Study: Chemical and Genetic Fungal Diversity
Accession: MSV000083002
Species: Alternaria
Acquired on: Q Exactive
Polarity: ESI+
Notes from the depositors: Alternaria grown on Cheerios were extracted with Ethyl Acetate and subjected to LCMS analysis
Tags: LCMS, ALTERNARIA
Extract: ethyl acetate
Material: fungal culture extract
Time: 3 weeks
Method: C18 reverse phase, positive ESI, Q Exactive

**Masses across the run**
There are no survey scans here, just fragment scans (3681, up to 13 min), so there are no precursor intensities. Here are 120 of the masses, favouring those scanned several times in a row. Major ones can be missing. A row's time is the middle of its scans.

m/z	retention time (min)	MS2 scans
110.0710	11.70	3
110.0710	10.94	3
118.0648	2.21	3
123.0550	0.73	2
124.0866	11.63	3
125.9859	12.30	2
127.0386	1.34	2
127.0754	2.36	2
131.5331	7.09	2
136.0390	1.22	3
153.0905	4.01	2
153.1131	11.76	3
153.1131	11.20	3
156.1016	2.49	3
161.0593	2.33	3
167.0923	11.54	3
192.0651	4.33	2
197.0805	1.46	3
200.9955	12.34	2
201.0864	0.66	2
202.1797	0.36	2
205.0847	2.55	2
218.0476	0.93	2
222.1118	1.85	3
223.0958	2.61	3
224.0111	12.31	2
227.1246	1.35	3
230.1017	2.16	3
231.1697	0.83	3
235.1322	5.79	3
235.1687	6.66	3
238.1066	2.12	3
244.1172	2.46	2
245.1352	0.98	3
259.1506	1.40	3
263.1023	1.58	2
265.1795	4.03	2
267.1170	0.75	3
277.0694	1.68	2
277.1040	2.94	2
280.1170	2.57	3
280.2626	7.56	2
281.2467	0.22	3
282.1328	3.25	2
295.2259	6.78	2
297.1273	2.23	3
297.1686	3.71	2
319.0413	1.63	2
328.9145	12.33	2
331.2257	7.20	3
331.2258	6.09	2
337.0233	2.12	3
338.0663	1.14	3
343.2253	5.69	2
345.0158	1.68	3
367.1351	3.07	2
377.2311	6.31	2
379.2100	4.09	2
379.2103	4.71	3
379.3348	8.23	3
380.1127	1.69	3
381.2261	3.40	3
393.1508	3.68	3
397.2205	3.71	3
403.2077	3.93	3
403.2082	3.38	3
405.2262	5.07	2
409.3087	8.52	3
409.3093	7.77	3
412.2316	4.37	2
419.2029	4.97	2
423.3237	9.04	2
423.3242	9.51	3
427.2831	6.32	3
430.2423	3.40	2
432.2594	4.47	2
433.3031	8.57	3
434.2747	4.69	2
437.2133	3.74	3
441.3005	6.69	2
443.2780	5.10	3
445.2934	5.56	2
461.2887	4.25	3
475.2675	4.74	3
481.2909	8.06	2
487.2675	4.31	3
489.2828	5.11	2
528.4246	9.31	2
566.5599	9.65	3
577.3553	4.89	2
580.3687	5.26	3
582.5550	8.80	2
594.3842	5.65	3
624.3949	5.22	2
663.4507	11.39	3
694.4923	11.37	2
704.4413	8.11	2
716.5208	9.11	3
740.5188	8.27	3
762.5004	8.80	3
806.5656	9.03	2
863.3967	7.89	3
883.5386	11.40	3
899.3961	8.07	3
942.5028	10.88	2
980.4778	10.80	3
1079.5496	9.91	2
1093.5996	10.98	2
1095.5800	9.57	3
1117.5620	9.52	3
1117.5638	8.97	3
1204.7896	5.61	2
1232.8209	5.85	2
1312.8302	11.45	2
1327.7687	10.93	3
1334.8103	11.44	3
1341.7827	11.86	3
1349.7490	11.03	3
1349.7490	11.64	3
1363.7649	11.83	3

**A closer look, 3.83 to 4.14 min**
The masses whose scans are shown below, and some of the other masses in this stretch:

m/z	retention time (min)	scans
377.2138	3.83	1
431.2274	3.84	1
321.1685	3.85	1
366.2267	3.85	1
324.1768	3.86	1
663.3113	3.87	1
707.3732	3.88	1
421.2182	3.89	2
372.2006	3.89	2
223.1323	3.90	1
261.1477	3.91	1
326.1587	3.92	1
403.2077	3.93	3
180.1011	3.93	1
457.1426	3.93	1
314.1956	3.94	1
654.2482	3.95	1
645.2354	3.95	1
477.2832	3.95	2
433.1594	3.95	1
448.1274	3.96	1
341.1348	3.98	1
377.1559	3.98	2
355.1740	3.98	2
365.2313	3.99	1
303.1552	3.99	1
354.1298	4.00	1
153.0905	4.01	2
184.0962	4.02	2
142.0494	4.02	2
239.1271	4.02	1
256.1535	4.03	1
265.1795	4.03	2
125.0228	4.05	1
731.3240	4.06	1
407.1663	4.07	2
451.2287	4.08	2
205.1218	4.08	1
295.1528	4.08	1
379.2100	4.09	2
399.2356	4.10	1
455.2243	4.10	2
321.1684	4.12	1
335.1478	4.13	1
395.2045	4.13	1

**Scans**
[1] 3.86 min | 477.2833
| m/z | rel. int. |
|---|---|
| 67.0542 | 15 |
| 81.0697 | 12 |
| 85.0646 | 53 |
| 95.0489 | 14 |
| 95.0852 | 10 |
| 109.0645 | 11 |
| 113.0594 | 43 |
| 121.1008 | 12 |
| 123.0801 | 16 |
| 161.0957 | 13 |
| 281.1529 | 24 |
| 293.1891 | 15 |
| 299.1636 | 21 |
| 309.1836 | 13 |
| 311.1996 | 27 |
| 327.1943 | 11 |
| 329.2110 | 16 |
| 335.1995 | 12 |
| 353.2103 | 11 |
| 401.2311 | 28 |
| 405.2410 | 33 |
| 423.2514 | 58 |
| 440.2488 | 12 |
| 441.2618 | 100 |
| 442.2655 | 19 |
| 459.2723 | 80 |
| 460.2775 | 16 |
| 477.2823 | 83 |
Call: The ion is C27H41O7+.
Fragment ions:
- 477.2823: C27H41O7+ (precursor)
- 459.2723: C27H39O6+
- 441.2618: C27H37O5+
- 423.2514: C27H35O4+
- 405.2410: C27H33O3+
- 401.2311: C24H33O5+
- 329.2110: C21H29O3+
- 327.1943: C21H27O3+
- 311.1996: C21H27O2+
- 299.1636: C19H23O3+
- 161.0957: C11H13O+
- 123.0801: C8H11O+
- 121.1008: C9H13+
- 113.0594: C6H9O2+
- 109.0645: C7H9O+
- 95.0852: C7H11+
- 95.0489: C6H7O+
- 85.0646: C5H9O+
- 81.0697: C6H9+
- 67.0542: C5H7+

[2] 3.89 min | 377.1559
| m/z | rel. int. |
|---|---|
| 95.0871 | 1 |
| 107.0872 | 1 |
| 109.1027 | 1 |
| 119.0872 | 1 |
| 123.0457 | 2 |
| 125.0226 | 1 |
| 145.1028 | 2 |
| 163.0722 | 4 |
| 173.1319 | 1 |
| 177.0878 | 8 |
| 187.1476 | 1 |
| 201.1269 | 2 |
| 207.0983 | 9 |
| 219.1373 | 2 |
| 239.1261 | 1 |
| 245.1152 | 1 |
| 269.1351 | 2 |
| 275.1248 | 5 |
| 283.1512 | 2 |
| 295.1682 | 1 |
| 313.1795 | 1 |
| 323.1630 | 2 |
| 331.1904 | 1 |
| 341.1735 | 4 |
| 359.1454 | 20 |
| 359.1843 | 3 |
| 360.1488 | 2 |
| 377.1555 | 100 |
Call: Likely formula C18H26O7 ([M+Na]+, ion C18H26NaO7+).
Fragment ions:
- 377.1555: C18H26NaO7+ (precursor)
- 359.1454: C18H24NaO6+
- 275.1248: C14H20NaO4+
- 269.1351: C12H22NaO5+
- 219.1373: C14H19O2+
- 207.0983: C10H16NaO3+
- 201.1269: C14H17O+
- 187.1476: C14H19+
- 177.0878: C9H14NaO2+
- 173.1319: C13H17+
- 163.0722: C8H12NaO2+
- 125.0226: C6H5O3+

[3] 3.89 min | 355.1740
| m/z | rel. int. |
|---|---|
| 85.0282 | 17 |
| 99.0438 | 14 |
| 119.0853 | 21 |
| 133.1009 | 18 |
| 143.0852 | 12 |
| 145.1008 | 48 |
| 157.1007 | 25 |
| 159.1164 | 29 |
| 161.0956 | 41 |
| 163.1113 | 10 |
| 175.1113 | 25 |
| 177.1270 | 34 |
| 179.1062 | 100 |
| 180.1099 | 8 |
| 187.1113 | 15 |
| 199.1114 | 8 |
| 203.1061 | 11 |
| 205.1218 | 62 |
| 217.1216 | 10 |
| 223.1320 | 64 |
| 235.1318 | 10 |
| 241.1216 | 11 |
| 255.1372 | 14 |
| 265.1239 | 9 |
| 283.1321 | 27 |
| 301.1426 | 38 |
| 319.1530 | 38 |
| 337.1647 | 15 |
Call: Elutes with scan 2, and the two masses fit one molecule, C18H26O7, as [M+Na]+ there and [M+H]+ here. So this ion is probably C18H27O7+.
Fragment ions:
- 337.1647: C18H25O6+
- 319.1530: C18H23O5+
- 301.1426: C18H21O4+
- 283.1321: C18H19O3+
- 255.1372: C17H19O2+
- 241.1216: C16H17O2+
- 235.1318: C14H19O3+
- 223.1320: C13H19O3+
- 217.1216: C14H17O2+
- 205.1218: C13H17O2+
- 203.1061: C13H15O2+
- 187.1113: C13H15O+
- 179.1062: C11H15O2+
- 177.1270: C12H17O+
- 175.1113: C12H15O+
- 163.1113: C11H15O+
- 161.0956: C11H13O+
- 159.1164: C12H15+
- 157.1007: C12H13+
- 145.1008: C11H13+
- 143.0852: C11H11+
- 133.1009: C10H13+
- 119.0853: C9H11+
- 99.0438: C5H7O2+
- 85.0282: C4H5O2+

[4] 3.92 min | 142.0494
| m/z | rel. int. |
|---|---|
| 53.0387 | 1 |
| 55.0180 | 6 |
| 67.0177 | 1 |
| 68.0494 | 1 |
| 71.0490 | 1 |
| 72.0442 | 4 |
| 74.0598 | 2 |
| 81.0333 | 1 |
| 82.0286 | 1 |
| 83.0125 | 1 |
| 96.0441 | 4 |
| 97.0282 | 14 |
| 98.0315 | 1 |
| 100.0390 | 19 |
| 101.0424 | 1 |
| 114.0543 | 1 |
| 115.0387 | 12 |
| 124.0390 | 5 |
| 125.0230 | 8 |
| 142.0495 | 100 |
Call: Likely formula C6H7NO3 ([M+H]+, ion C6H8NO3+).
Fragment ions:
- 142.0495: C6H8NO3+ (precursor)
- 125.0230: C6H5O3+
- 124.0390: C6H6NO2+
- 115.0387: C5H7O3+
- 114.0543: C5H8NO2+
- 100.0390: C4H6NO2+
- 97.0282: C5H5O2+
- 96.0441: C5H6NO+
- 83.0125: C4H3O2+
- 81.0333: C5H5O+
- 72.0442: C3H6NO+
- 71.0490: C4H7O+
- 67.0177: C4H3O+
- 55.0180: C3H3O+
- 53.0387: C4H5+
Possible structures for C6H7NO3 [M+H]+ (probability):
- azepane-2,4,5-trione, O=C1CC(=O)C(=O)CCN1 0.06
- 4-acetyl-3-hydroxy-1,2-dihydropyrrol-5-one, CC(=O)C1=C(O)CNC1=O 0.04
- 4-hydroxy-6-oxo-2,3-dihydro-1H-pyridine-5-carbaldehyde, O=CC1=C(O)CCNC1=O 0.03
- 3-acetyl-4-hydroxy-1,2-dihydropyrrol-5-one, CC(=O)C1=C(O)C(=O)NC1 0.03
- something else 0.84

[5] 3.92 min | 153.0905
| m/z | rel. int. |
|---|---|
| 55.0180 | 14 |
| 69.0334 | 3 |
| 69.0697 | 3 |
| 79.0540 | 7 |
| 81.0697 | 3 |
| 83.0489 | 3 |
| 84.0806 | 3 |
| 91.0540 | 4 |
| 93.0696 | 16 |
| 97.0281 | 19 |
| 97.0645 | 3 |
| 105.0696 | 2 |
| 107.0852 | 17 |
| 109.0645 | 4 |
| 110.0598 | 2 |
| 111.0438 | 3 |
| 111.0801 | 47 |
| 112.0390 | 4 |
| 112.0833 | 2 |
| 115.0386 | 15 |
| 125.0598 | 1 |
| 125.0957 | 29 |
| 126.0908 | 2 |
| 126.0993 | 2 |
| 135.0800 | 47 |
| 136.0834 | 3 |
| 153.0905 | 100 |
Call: The ion is C9H13O2+.
Fragment ions:
- 153.0905: C9H13O2+ (precursor)
- 135.0800: C9H11O+
- 125.0957: C8H13O+
- 111.0801: C7H11O+
- 111.0438: C6H7O2+
- 109.0645: C7H9O+
- 107.0852: C8H11+
- 105.0696: C8H9+
- 97.0645: C6H9O+
- 97.0281: C5H5O2+
- 93.0696: C7H9+
- 91.0540: C7H7+
- 83.0489: C5H7O+
- 81.0697: C6H9+
- 79.0540: C6H7+
- 69.0697: C5H9+
- 69.0334: C4H5O+
- 55.0180: C3H3O+

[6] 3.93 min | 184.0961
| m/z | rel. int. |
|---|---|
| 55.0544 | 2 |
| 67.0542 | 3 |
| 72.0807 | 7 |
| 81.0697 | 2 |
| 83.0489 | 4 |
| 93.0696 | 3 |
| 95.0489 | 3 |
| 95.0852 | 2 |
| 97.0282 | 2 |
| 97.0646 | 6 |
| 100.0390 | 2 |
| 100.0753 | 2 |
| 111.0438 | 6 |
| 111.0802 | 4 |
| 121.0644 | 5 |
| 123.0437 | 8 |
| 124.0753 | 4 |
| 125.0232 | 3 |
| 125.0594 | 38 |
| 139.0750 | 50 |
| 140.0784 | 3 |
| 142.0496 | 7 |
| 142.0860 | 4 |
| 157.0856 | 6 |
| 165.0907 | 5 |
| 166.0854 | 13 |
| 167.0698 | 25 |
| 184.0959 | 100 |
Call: Likely formula C9H13NO3 ([M+H]+, ion C9H14NO3+).
Fragment ions:
- 184.0959: C9H14NO3+ (precursor)
- 167.0698: C9H11O3+
- 166.0854: C9H12NO2+
- 157.0856: C8H13O3+
- 142.0860: C7H12NO2+
- 142.0496: C6H8NO3+
- 139.0750: C8H11O2+
- 125.0594: C7H9O2+
- 125.0232: C6H5O3+
- 124.0753: C7H10NO+
- 123.0437: C7H7O2+
- 121.0644: C8H9O+
- 111.0802: C7H11O+
- 111.0438: C6H7O2+
- 97.0646: C6H9O+
- 97.0282: C5H5O2+
- 95.0852: C7H11+
- 95.0489: C6H7O+
- 93.0696: C7H9+
- 83.0489: C5H7O+
- 81.0697: C6H9+
- 72.0807: C4H10N+
- 67.0542: C5H7+
- 55.0544: C4H7+
Possible structures for C9H13NO3 [M+H]+ (probability):
- 3-Aipta, CC(=O)C1=C(O)C(C(C)C)NC1=O 0.15
- something else 0.85

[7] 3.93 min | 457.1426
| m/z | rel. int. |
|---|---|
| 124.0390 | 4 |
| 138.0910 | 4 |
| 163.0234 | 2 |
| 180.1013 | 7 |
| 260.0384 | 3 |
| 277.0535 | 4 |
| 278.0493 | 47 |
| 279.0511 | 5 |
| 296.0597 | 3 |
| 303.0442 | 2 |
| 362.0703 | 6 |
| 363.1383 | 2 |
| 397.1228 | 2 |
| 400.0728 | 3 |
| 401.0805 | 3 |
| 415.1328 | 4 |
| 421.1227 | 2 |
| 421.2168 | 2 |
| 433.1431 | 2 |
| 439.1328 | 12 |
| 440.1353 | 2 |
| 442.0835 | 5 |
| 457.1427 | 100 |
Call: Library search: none. Candidate ion formulas, none certain: C19H25N2O11+ 0.21. Precursor loses H2O to 439.1328. Fragments with one fitting formula: 138.0910 C8H12NO+, 124.0390 C6H6NO2+.

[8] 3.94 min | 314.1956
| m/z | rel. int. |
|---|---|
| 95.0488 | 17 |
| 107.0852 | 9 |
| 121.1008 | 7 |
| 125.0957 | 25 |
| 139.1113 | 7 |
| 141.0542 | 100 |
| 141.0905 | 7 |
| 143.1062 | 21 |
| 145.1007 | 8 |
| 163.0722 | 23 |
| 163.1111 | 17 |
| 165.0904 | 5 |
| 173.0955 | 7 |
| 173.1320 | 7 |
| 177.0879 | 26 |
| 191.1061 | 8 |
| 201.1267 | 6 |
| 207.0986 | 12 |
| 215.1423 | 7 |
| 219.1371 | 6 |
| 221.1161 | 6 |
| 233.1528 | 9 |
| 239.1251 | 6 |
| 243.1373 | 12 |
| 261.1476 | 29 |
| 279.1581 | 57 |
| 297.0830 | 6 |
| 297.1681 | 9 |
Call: Best ion formula, uncertain: C16H28NO5+.
Fragment ions:
- 297.1681: C16H25O5+
- 279.1581: C16H23O4+
- 261.1476: C16H21O3+
- 243.1373: C16H19O2+
- 233.1528: C15H21O2+
- 221.1161: C13H17O3+
- 219.1371: C14H19O2+
- 215.1423: C15H19O+
- 201.1267: C14H17O+
- 173.1320: C13H17+
- 165.0904: C10H13O2+
- 163.1111: C11H15O+
- 145.1007: C11H13+
- 143.1062: C8H15O2+
- 141.0905: C8H13O2+
- 141.0542: C7H9O3+
- 139.1113: C9H15O+
- 125.0957: C8H13O+
- 121.1008: C9H13+
- 107.0852: C8H11+
- 95.0488: C6H7O+

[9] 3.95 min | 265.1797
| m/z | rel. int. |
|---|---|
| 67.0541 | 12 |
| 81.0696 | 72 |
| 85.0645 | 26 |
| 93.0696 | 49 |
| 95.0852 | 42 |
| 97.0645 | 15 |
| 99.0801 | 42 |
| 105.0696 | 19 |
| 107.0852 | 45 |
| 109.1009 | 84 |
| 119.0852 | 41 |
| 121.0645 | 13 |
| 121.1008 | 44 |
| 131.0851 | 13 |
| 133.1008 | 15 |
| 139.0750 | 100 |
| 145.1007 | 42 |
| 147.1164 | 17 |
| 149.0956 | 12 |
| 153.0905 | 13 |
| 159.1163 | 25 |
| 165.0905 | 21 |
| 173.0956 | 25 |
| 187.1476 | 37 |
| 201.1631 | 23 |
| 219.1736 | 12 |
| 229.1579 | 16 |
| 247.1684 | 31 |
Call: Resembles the [M+H]+ spectrum of 7-methylidene-10-oxo-4-propan-2-ylundec-5-enoic acid (C=C(C=CC(CCC(=O)O)C(C)C)CCC(C)=O, m/z 253.1798); the precursor differs by +C. 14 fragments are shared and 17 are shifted. Likely C16H24O3, observed as [M+H]+. The formula is firmer than the structure.
Fragment ions:
- 247.1684: C16H23O2+
- 229.1579: C16H21O+
- 201.1631: C15H21+
- 187.1476: C14H19+
- 165.0905: C10H13O2+
- 159.1163: C12H15+
- 153.0905: C9H13O2+
- 149.0956: C10H13O+
- 147.1164: C11H15+
- 145.1007: C11H13+
- 139.0750: C8H11O2+
- 133.1008: C10H13+
- 131.0851: C10H11+
- 121.1008: C9H13+
- 121.0645: C8H9O+
- 119.0852: C9H11+
- 109.1009: C8H13+
- 107.0852: C8H11+
- 105.0696: C8H9+
- 97.0645: C6H9O+
- 95.0852: C7H11+
- 93.0696: C7H9+
- 85.0645: C5H9O+
- 81.0696: C6H9+
- 67.0541: C5H7+

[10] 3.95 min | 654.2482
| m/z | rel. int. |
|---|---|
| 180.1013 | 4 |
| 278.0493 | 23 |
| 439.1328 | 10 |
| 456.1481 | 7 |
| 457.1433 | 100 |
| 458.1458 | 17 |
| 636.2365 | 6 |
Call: Formula C28H34F3N7O8 ([M+H]+), rings plus double bonds: 14. No structure assigned.
Fragment ions:
- 636.2365: C28H33F3N7O7+

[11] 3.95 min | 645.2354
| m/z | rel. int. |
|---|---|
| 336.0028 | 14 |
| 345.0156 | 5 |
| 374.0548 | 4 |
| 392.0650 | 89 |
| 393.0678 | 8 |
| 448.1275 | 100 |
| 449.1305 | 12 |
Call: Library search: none. Candidate ion formulas, none certain: C34H37N4O7S+ 0.09.

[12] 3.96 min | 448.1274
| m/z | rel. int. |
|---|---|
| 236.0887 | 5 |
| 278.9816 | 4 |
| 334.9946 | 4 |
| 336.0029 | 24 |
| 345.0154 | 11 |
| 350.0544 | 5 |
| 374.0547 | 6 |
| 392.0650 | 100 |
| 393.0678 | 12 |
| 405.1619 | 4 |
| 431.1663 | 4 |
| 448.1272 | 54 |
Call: Likely metal adduct ion.

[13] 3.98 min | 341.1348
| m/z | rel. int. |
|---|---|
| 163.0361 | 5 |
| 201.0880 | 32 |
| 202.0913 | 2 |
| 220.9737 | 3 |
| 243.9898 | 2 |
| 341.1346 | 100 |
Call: Likely formula C18H22O5 ([M+Na]+, ion C18H22NaO5+). Another ion of the same compound would help confirm this.
Fragment ions:
- 341.1346: C18H22NaO5+ (precursor)
- 201.0880: C11H14NaO2+
- 163.0361: C7H8NaO3+

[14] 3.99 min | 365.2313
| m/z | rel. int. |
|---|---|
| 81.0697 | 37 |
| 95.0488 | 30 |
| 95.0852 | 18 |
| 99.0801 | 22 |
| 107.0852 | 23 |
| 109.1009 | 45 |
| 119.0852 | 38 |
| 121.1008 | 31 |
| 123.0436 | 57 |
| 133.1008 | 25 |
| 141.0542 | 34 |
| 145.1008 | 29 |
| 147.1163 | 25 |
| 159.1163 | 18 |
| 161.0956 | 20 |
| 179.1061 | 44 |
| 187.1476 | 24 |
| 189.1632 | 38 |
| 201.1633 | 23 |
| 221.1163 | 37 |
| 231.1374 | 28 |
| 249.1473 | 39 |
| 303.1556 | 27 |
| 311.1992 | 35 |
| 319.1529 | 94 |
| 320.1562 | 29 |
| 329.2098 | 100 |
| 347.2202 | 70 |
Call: Likely formula C21H32O5 ([M+H]+, ion C21H33O5+).
Fragment ions:
- 347.2202: C21H31O4+
- 329.2098: C21H29O3+
- 311.1992: C21H27O2+
- 249.1473: C15H21O3+
- 231.1374: C15H19O2+
- 221.1163: C13H17O3+
- 201.1633: C15H21+
- 189.1632: C14H21+
- 187.1476: C14H19+
- 179.1061: C11H15O2+
- 161.0956: C11H13O+
- 159.1163: C12H15+
- 147.1163: C11H15+
- 145.1008: C11H13+
- 141.0542: C7H9O3+
- 133.1008: C10H13+
- 123.0436: C7H7O2+
- 121.1008: C9H13+
- 119.0852: C9H11+
- 109.1009: C8H13+
- 107.0852: C8H11+
- 99.0801: C6H11O+
- 95.0852: C7H11+
- 95.0488: C6H7O+
- 81.0697: C6H9+

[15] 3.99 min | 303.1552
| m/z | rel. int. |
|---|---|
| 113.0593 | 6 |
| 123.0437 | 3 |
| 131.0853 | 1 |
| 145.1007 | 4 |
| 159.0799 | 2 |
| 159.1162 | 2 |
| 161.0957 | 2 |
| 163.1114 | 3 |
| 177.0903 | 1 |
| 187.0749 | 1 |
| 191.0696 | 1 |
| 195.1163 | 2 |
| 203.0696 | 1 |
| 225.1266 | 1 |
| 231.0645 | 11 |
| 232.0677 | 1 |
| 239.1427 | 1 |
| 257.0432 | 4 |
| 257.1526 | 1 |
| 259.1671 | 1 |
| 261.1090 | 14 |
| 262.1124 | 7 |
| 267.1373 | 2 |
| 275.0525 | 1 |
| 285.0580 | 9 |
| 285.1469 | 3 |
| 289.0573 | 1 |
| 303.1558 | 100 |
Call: Best ion formula, uncertain: C16H24NaO4+. This scan alone may not settle the call.
Fragment ions:
- 303.1558: C16H24NaO4+ (precursor)
- 261.1090: C13H18NaO4+
- 259.1671: C15H24NaO2+
- 225.1266: C16H17O+
- 195.1163: C15H15+
- 191.0696: C11H11O3+
- 177.0903: C11H13O2+
- 163.1114: C11H15O+
- 161.0957: C11H13O+
- 159.1162: C12H15+
- 159.0799: C11H11O+
- 145.1007: C11H13+
- 131.0853: C10H11+
- 123.0437: C7H7O2+
- 113.0593: C6H9O2+

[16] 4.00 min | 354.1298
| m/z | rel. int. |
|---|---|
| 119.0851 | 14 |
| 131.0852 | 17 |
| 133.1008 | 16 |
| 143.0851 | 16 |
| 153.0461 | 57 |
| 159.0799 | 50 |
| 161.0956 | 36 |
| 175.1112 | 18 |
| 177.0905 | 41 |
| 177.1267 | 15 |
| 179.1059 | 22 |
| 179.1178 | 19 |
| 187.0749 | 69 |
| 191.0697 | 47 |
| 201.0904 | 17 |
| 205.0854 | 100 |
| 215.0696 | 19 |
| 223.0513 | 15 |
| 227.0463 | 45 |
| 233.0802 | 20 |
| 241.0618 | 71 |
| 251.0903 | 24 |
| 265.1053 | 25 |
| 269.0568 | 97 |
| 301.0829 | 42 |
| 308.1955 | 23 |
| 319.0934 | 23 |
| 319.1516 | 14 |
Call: Reads as calcium adduct ion (CaC11H26N2O8+).

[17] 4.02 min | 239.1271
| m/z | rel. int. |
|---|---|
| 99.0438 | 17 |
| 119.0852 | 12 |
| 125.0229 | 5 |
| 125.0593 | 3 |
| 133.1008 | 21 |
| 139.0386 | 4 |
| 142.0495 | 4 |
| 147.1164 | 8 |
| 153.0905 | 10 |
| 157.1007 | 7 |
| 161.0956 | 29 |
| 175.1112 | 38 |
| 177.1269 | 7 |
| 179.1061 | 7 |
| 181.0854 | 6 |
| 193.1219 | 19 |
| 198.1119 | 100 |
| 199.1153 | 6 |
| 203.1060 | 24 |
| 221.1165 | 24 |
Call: Likely formula C13H18O4 ([M+H]+, ion C13H19O4+).
Fragment ions:
- 221.1165: C13H17O3+
- 203.1060: C13H15O2+
- 193.1219: C12H17O2+
- 181.0854: C10H13O3+
- 179.1061: C11H15O2+
- 177.1269: C12H17O+
- 175.1112: C12H15O+
- 161.0956: C11H13O+
- 157.1007: C12H13+
- 153.0905: C9H13O2+
- 147.1164: C11H15+
- 133.1008: C10H13+
- 125.0229: C6H5O3+
- 119.0852: C9H11+
- 99.0438: C5H7O2+

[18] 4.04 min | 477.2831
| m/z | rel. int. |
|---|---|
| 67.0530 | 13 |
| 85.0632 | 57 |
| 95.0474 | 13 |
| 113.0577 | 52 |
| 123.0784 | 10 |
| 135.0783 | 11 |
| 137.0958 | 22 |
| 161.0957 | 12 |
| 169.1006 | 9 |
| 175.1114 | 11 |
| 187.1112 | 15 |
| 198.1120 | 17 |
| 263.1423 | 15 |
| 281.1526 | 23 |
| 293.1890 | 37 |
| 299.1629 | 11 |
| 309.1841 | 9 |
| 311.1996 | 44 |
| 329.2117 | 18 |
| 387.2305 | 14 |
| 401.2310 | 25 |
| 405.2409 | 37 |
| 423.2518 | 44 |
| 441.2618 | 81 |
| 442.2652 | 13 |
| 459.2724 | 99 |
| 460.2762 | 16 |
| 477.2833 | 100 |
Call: Likely formula C27H40O7 ([M+H]+, ion C27H41O7+).
Fragment ions:
- 477.2833: C27H41O7+ (precursor)
- 459.2724: C27H39O6+
- 441.2618: C27H37O5+
- 423.2518: C27H35O4+
- 405.2409: C27H33O3+
- 401.2310: C24H33O5+
- 387.2305: C27H31O2+
- 311.1996: C21H27O2+
- 299.1629: C19H23O3+
- 187.1112: C13H15O+
- 175.1114: C12H15O+
- 169.1006: C13H13+
- 161.0957: C11H13O+
- 137.0958: C9H13O+

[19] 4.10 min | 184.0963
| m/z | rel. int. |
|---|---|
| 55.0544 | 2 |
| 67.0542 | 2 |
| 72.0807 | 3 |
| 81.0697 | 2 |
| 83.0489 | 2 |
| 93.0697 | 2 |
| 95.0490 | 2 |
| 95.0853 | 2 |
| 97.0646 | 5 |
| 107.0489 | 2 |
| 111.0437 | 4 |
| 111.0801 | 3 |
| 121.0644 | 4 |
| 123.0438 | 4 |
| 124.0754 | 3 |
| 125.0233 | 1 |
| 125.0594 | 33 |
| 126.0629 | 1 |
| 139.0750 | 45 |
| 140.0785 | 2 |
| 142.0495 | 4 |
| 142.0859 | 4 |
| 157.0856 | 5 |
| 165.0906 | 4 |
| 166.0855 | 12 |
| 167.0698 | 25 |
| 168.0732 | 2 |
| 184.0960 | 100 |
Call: Likely formula C9H13NO3 ([M+H]+, ion C9H14NO3+).
Fragment ions:
- 184.0960: C9H14NO3+ (precursor)
- 167.0698: C9H11O3+
- 166.0855: C9H12NO2+
- 157.0856: C8H13O3+
- 142.0859: C7H12NO2+
- 142.0495: C6H8NO3+
- 139.0750: C8H11O2+
- 125.0594: C7H9O2+
- 124.0754: C7H10NO+
- 123.0438: C7H7O2+
- 121.0644: C8H9O+
- 111.0801: C7H11O+
- 111.0437: C6H7O2+
- 97.0646: C6H9O+
- 95.0490: C6H7O+
- 93.0697: C7H9+
- 83.0489: C5H7O+
- 72.0807: C4H10N+
Possible structures for C9H13NO3 [M+H]+ (probability):
- 3-Aipta, CC(=O)C1=C(O)C(C(C)C)NC1=O 0.15
- something else 0.85

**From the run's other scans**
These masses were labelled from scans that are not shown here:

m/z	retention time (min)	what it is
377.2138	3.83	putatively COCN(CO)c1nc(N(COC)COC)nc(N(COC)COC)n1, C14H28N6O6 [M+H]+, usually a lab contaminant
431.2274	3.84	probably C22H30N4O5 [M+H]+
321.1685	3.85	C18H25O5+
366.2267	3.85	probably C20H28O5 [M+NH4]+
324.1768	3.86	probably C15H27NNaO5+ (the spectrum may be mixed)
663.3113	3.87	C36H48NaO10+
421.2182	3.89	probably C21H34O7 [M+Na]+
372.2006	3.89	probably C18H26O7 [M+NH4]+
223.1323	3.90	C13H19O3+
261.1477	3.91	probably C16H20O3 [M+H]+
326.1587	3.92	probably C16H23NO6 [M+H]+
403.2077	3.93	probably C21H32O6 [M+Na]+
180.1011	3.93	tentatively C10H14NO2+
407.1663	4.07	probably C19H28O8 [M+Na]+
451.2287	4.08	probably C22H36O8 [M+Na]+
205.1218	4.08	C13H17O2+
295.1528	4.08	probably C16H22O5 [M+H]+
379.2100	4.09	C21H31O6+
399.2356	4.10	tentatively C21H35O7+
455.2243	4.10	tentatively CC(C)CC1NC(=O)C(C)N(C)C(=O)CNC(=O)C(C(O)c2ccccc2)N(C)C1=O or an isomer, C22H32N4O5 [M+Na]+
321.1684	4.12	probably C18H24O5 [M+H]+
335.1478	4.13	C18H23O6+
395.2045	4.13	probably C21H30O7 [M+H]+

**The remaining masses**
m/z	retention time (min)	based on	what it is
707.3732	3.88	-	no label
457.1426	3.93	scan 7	no label
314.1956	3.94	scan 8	tentatively C16H28NO5+
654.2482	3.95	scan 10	probably C28H34F3N7O8 [M+H]+
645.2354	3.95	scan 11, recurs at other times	no label (perhaps background, or a peak's tail)
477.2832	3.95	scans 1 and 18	probably C27H40O7 [M+H]+
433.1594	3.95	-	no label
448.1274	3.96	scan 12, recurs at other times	probably a metal adduct ion (perhaps background, or a peak's tail)
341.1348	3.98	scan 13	probably C18H22O5 [M+Na]+
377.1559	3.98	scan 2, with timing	probably [M+Na]+ of the molecule that gives 355.1740 (C18H26O7)
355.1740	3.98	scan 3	probably C18H26O7 [M+H]+
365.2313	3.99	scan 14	probably C21H32O5 [M+H]+
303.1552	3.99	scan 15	tentatively C16H24NaO4+
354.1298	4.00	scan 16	probably a calcium adduct ion
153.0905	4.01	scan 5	C9H13O2+
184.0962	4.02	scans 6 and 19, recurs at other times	probably C9H13NO3 [M+H]+ (perhaps background, or a peak's tail)
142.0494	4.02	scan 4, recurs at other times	probably C6H7NO3 [M+H]+ (perhaps background, or a peak's tail)
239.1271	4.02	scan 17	probably C13H18O4 [M+H]+
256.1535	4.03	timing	probably [M+NH4]+ of the molecule that gives 239.1271 (C13H18O4)
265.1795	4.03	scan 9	probably C16H24O3 [M+H]+
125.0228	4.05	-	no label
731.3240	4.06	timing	probably [2M+Na]+ of the molecule that gives 355.1740 (C18H26O7)

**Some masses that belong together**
- At 3.98 min, 3 masses probably come from one molecule, C18H26O7: 355.1740 [M+H]+, 377.1559 [M+Na]+ and 731.3240 [2M+Na]+.
- At 4.02 min, 2 masses probably come from one molecule, C13H18O4: 239.1271 [M+H]+ and 256.1535 [M+NH4]+.